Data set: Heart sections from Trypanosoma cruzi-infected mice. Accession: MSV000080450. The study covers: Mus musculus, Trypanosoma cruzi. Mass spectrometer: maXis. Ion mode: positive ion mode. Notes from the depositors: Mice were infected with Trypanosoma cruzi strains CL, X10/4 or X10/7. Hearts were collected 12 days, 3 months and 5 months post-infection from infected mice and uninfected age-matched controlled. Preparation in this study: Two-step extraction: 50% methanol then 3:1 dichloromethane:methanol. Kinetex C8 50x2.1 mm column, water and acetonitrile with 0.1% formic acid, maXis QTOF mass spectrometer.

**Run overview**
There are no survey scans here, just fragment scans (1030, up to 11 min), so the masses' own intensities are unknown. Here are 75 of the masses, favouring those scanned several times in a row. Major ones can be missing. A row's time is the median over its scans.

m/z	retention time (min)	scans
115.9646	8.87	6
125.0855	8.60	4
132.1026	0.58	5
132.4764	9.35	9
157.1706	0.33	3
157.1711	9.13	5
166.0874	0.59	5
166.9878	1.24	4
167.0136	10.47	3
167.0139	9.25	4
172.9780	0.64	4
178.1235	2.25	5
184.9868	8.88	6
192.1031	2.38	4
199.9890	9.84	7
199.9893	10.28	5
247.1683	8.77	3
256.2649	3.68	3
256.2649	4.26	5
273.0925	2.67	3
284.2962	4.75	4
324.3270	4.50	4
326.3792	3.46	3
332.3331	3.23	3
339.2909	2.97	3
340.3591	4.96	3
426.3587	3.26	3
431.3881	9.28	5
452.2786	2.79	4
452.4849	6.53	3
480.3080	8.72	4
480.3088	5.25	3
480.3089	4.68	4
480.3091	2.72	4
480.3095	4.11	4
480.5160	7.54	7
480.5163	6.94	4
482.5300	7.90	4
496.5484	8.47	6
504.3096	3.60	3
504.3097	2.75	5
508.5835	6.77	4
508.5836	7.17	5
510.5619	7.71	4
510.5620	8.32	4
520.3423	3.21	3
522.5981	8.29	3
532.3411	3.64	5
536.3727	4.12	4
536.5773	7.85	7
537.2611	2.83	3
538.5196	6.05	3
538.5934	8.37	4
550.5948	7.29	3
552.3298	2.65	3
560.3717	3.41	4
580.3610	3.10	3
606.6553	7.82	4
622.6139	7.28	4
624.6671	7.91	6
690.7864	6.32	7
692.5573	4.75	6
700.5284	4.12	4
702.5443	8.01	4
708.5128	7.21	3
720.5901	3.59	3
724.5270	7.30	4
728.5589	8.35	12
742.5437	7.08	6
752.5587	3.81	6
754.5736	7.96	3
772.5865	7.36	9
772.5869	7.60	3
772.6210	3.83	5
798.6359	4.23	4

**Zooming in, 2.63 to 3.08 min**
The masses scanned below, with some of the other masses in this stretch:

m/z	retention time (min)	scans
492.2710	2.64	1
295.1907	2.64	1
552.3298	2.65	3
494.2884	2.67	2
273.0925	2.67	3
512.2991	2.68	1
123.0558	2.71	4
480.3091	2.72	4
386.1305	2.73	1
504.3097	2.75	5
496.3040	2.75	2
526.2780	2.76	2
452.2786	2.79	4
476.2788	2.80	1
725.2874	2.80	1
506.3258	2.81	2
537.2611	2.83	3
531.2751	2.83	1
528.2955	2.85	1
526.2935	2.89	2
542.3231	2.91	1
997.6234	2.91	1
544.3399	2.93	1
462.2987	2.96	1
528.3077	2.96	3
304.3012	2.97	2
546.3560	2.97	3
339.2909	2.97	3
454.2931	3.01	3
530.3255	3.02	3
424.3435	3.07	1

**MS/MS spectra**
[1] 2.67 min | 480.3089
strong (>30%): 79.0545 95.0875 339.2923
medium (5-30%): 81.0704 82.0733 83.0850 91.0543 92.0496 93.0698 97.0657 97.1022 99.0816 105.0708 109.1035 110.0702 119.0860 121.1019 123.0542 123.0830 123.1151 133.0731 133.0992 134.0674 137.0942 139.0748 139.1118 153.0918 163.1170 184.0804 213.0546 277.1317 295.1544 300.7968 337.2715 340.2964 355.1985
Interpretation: Lipid: LPE 18:1 (C23H46NO7P, [M+H]+). Double-bond position and branching are not determined.
Peak formulas, by exact mass: 79.0545 = C6H7+ | 81.0704 = C6H9+ | 83.0850 = C6H11+ | 91.0543 = C7H7+ | 92.0496 = C6H6N+ | 93.0698 = C7H9+ | 97.0657 = C6H9O+ | 97.1022 = C7H13+ | 99.0816 = C6H11O+ | 105.0708 = C8H9+ | 119.0860 = C9H11+ | 121.1019 = C9H13+ | 139.0748 = C8H11O2+ | 139.1118 = C9H15O+ | 153.0918 = C9H13O2+ | 339.2923 = C21H39O3+

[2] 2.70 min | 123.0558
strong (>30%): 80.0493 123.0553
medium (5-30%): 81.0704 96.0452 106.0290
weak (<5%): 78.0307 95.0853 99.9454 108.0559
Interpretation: Likely Nicotinamide, NC(=O)c1cccnc1 (C6H6N2O, [M+H]+). This scan alone may not settle the call.
Structure candidates for C6H6N2O [M+H]+, most likely first: Nicotinamide, NC(=O)c1cccnc1 (78%) | Isonicotinamide, NC(=O)c1ccncc1 (4%) | none of these (18%)
Peak formulas, by exact mass: 80.0493 = C5H6N+ loss of HNCO | 96.0452 = C5H6NO+ loss of HCN | 106.0290 = C6H4NO+ loss of NH3 | 123.0553 = C6H7N2O+ (precursor)

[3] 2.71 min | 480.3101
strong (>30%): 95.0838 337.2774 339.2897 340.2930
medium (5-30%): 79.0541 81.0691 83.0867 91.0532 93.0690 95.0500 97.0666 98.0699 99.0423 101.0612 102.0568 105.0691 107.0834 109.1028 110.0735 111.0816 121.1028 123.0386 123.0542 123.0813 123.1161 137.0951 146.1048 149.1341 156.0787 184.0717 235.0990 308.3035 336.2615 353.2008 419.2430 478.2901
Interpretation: Tentative composition C23H47NO7P+. Likely class: Glycerophospholipids.
Peak formulas, by exact mass: 79.0541 = C6H7+ | 81.0691 = C6H9+ | 83.0867 = C6H11+ | 91.0532 = C7H7+ | 93.0690 = C7H9+ | 95.0500 = C6H7O+ | 101.0612 = C5H9O2+ | 105.0691 = C8H9+ | 109.1028 = C8H13+ | 111.0816 = C7H11O+ | 121.1028 = C9H13+ | 123.0813 = C8H11O+ | 123.1161 = C9H15+ | 137.0951 = C9H13O+ | 149.1341 = C11H17+ | 156.0787 = C4H15NO3P+ | 235.0990 = C13H15O4+ | 337.2774 = C21H37O3+ | 339.2897 = C21H39O3+

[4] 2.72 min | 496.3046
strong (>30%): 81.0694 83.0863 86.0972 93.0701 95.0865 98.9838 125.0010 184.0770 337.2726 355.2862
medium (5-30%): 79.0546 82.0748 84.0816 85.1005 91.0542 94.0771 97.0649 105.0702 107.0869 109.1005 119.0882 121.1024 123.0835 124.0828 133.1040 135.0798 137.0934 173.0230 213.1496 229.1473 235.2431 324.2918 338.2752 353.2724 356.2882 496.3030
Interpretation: The ion is C23H47NO8P+. Another ion of the same compound would help confirm this.
Peak formulas, by exact mass: 79.0546 = C6H7+ | 81.0694 = C6H9+ | 83.0863 = C6H11+ | 84.0816 = C5H10N+ | 85.1005 = C6H13+ | 86.0972 = C5H12N+ | 91.0542 = C7H7+ | 93.0701 = C7H9+ | 95.0865 = C7H11+ | 97.0649 = C6H9O+ | 98.9838 = H4O4P+ | 105.0702 = C8H9+ | 107.0869 = C8H11+ | 109.1005 = C8H13+ | 121.1024 = C9H13+ | 135.0798 = C9H11O+ | 213.1496 = C12H21O3+ | 235.2431 = C17H31+ | 324.2918 = C20H38NO2+ | 337.2726 = C21H37O3+ | 353.2724 = C21H37O4+ | 355.2862 = C21H39O4+ | 496.3030 = C23H47NO8P+ (precursor)

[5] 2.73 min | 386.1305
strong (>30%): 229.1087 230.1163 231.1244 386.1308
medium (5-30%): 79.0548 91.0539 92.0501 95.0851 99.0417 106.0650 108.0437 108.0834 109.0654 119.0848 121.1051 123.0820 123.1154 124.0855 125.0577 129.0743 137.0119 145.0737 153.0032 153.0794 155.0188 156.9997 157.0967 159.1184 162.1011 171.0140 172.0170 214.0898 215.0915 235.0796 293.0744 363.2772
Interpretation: Ion C18H20N5O3S+, likely [M+H]+ of C18H19N5O3S; structure open.
Peak formulas, by exact mass: 79.0548 = C6H7+ | 91.0539 = C7H7+ | 92.0501 = C6H6N+ | 95.0851 = C7H11+ | 106.0650 = C7H8N+ | 108.0437 = C6H6NO+ | 109.0654 = C7H9O+ | 119.0848 = C9H11+ | 123.0820 = C8H11O+ | 129.0743 = C7H13S+ | 157.0967 = C7H13N2O2+ | 159.1184 = C12H15+ | 214.0898 = C10H16NO2S+ | 229.1087 = C12H13N4O+ | 231.1244 = C12H15N4O+ | 235.0796 = C13H15O2S+ | 293.0744 = C17H13N2OS+ loss of CH7N3O2 | 386.1308 = C18H20N5O3S+ (precursor)

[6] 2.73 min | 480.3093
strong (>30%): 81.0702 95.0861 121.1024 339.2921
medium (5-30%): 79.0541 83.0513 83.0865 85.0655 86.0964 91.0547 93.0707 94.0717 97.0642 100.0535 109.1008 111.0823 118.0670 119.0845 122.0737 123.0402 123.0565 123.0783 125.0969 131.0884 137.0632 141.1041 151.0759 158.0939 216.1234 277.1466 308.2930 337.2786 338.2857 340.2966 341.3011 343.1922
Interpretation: LPE 18:1, C23H46NO7P, [M+H]+; lysophosphatidylethanolamine by its class-specific fragments.
Peak formulas, by exact mass: 79.0541 = C6H7+ | 81.0702 = C6H9+ | 83.0865 = C6H11+ | 85.0655 = C5H9O+ | 91.0547 = C7H7+ | 93.0707 = C7H9+ | 95.0861 = C7H11+ | 97.0642 = C6H9O+ | 109.1008 = C8H13+ | 111.0823 = C7H11O+ | 119.0845 = C9H11+ | 121.1024 = C9H13+ | 125.0969 = C8H13O+ | 151.0759 = C9H11O2+ | 216.1234 = C10H18NO4+ | 308.2930 = C20H38NO+ | 338.2857 = C17H41NO3P+ | 339.2921 = C21H39O3+ | 343.1922 = C14H32O7P+

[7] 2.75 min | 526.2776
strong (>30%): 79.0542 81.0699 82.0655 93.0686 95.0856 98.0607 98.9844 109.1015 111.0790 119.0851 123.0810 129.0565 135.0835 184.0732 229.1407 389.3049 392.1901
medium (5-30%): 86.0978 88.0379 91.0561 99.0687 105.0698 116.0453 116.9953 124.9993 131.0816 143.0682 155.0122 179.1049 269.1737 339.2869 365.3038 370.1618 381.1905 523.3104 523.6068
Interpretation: Small ions: 109.1015 C8H13+, 86.0978 C5H12N+, 82.0655 C5H8N+. No formula scored well. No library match.

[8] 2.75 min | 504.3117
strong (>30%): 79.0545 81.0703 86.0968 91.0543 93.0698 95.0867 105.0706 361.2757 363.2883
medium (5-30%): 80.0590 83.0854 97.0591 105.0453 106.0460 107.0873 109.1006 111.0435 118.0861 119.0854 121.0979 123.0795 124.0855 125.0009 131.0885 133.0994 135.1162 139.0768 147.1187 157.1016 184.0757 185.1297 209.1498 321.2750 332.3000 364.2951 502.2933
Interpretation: The ion is C25H47NO7P+.
Peak formulas, by exact mass: 79.0545 = C6H7+ | 81.0703 = C6H9+ | 83.0854 = C6H11+ | 86.0968 = C5H12N+ | 91.0543 = C7H7+ | 93.0698 = C7H9+ | 95.0867 = C7H11+ | 105.0706 = C8H9+ | 107.0873 = C8H11+ | 109.1006 = C8H13+ | 111.0435 = C6H7O2+ | 118.0861 = C5H12NO2+ | 119.0854 = C9H11+ | 123.0795 = C8H11O+ | 135.1162 = C10H15+ | 139.0768 = C8H11O2+ | 147.1187 = C11H15+ | 157.1016 = C12H13+ | 361.2757 = C23H37O3+ | 363.2883 = C23H39O3+

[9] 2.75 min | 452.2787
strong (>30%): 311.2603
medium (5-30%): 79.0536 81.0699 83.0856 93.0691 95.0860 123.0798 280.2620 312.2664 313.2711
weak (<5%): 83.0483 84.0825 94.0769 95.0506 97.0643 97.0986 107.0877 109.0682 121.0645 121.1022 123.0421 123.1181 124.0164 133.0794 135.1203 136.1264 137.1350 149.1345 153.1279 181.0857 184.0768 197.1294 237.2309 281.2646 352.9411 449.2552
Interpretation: LPE 16:1, C21H42NO7P, [M+H]+; lysophosphatidylethanolamine by its class-specific fragments.
Peak formulas, by exact mass: 79.0536 = C6H7+ | 81.0699 = C6H9+ | 83.0856 = C6H11+ | 93.0691 = C7H9+ | 95.0860 = C7H11+ | 97.0643 = C6H9O+ | 123.0798 = C8H11O+ | 280.2620 = C18H34NO+ | 311.2603 = C19H35O3+

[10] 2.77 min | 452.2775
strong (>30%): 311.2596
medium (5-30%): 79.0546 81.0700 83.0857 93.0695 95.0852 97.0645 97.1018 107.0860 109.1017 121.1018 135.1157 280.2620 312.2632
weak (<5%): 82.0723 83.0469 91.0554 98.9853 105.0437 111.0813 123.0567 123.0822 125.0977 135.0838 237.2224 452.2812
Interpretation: lysophosphatidylethanolamine; LPE 16:1; C21H42NO7P; [M+H]+.
Peak formulas, by exact mass: 79.0546 = C6H7+ | 81.0700 = C6H9+ | 83.0857 = C6H11+ | 93.0695 = C7H9+ | 95.0852 = C7H11+ | 97.0645 = C6H9O+ | 97.1018 = C7H13+ | 107.0860 = C8H11+ | 109.1017 = C8H13+ | 121.1018 = C9H13+ | 280.2620 = C18H34NO+ | 311.2596 = C19H35O3+ | 452.2812 = C21H43NO7P+ (precursor)

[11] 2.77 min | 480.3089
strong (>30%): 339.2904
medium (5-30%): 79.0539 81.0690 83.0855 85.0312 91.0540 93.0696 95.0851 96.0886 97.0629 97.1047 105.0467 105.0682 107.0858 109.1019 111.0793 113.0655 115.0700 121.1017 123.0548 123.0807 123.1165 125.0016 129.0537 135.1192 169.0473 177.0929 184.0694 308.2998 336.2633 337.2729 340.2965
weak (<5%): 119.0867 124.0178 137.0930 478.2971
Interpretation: The ion is C23H47NO7P+.
Peak formulas, by exact mass: 79.0539 = C6H7+ | 81.0690 = C6H9+ | 83.0855 = C6H11+ | 91.0540 = C7H7+ | 93.0696 = C7H9+ | 95.0851 = C7H11+ | 107.0858 = C8H11+ | 109.1019 = C8H13+ | 111.0793 = C7H11O+ | 119.0867 = C9H11+ | 121.1017 = C9H13+ | 123.0807 = C8H11O+ | 123.1165 = C9H15+ | 129.0537 = C6H9O3+ | 177.0929 = C11H13O2+ | 337.2729 = C21H37O3+ | 339.2904 = C21H39O3+

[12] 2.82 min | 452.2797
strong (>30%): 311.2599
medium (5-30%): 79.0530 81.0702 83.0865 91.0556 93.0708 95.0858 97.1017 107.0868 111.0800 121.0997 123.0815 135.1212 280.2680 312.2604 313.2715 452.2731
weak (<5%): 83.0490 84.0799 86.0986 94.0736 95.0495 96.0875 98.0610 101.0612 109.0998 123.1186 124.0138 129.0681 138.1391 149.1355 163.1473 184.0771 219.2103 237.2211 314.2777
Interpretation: [M+H]+ of LPE 16:1, C21H42NO7P (rule-based lipid annotation).
Peak formulas, by exact mass: 79.0530 = C6H7+ | 81.0702 = C6H9+ | 83.0865 = C6H11+ | 91.0556 = C7H7+ | 93.0708 = C7H9+ | 95.0495 = C6H7O+ | 95.0858 = C7H11+ | 97.1017 = C7H13+ | 107.0868 = C8H11+ | 111.0800 = C7H11O+ | 123.0815 = C8H11O+ | 311.2599 = C19H35O3+

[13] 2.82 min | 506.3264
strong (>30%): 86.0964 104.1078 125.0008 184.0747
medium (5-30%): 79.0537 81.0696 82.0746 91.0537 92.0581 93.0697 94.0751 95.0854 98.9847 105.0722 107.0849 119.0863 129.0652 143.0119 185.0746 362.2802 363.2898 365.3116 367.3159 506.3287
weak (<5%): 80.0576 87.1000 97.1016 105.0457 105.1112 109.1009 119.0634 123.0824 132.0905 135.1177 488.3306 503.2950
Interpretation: The ion is C25H49NO7P+. Likely class: Glycerophospholipids.
Peak formulas, by exact mass: 79.0537 = C6H7+ | 81.0696 = C6H9+ | 86.0964 = C5H12N+ | 91.0537 = C7H7+ | 93.0697 = C7H9+ | 95.0854 = C7H11+ | 98.9847 = H4O4P+ | 104.1078 = C5H14NO+ | 107.0849 = C8H11+ | 119.0863 = C9H11+ | 135.1177 = C10H15+ | 362.2802 = C19H41NO3P+ | 363.2898 = C23H39O3+ | 506.3287 = C25H49NO7P+ (precursor)

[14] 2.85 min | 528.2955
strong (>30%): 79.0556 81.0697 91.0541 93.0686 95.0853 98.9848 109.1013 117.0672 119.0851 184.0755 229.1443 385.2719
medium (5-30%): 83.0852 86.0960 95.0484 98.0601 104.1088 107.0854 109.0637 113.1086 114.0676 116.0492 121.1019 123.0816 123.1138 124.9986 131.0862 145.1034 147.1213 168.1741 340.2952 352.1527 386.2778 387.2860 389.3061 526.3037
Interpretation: Small ions: 168.1741 C11H22N+, 131.0862 C10H11+, 121.1019 C9H13+, 113.1086 C6H13N2+, 86.0960 C5H12N+, 83.0852 C6H11+, 79.0556 C6H7+. No formula scored well. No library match.

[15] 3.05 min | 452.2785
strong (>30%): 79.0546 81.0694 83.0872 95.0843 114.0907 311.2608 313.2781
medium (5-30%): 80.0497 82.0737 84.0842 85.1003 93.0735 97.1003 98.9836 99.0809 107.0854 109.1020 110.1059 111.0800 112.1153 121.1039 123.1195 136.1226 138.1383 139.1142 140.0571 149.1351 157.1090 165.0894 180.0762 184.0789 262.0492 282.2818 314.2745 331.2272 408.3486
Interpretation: The ion is C21H43NO7P+. Likely class: Glycerophospholipids.
Peak formulas, by exact mass: 79.0546 = C6H7+ | 80.0497 = C5H6N+ | 81.0694 = C6H9+ | 83.0872 = C6H11+ | 85.1003 = C6H13+ | 95.0843 = C7H11+ | 97.1003 = C7H13+ | 98.9836 = H4O4P+ | 99.0809 = C6H11O+ | 107.0854 = C8H11+ | 109.1020 = C8H13+ | 111.0800 = C7H11O+ | 114.0907 = C6H12NO+ | 282.2818 = C18H36NO+ | 311.2608 = C19H35O3+

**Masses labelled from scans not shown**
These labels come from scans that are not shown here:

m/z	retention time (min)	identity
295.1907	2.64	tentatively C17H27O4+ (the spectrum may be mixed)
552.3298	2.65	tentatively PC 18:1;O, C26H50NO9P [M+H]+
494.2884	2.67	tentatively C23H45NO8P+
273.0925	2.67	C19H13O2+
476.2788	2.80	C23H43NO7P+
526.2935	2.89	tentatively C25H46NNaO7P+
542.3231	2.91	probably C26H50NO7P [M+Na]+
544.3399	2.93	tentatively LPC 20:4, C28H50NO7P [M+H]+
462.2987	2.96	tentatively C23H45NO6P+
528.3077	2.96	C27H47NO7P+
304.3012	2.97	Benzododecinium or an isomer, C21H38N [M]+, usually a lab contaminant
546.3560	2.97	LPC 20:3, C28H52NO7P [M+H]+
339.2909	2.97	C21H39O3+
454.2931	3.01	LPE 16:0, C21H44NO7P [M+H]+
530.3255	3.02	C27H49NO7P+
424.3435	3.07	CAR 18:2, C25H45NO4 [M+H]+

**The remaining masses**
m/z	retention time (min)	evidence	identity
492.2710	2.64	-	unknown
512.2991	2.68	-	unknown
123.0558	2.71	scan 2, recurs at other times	likely Nicotinamide, C6H6N2O [M+H]+ (perhaps background, or a peak's tail)
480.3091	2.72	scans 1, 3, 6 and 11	LPE 18:1, C23H46NO7P [M+H]+
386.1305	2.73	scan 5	probably C18H19N5O3S [M+H]+
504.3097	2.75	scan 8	C25H47NO7P+
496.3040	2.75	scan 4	probably C23H47NO8P+
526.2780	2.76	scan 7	unknown
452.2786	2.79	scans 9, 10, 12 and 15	LPE 16:1, C21H42NO7P [M+H]+
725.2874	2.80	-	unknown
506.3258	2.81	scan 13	C25H49NO7P+
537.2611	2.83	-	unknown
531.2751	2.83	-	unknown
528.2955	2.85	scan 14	unknown
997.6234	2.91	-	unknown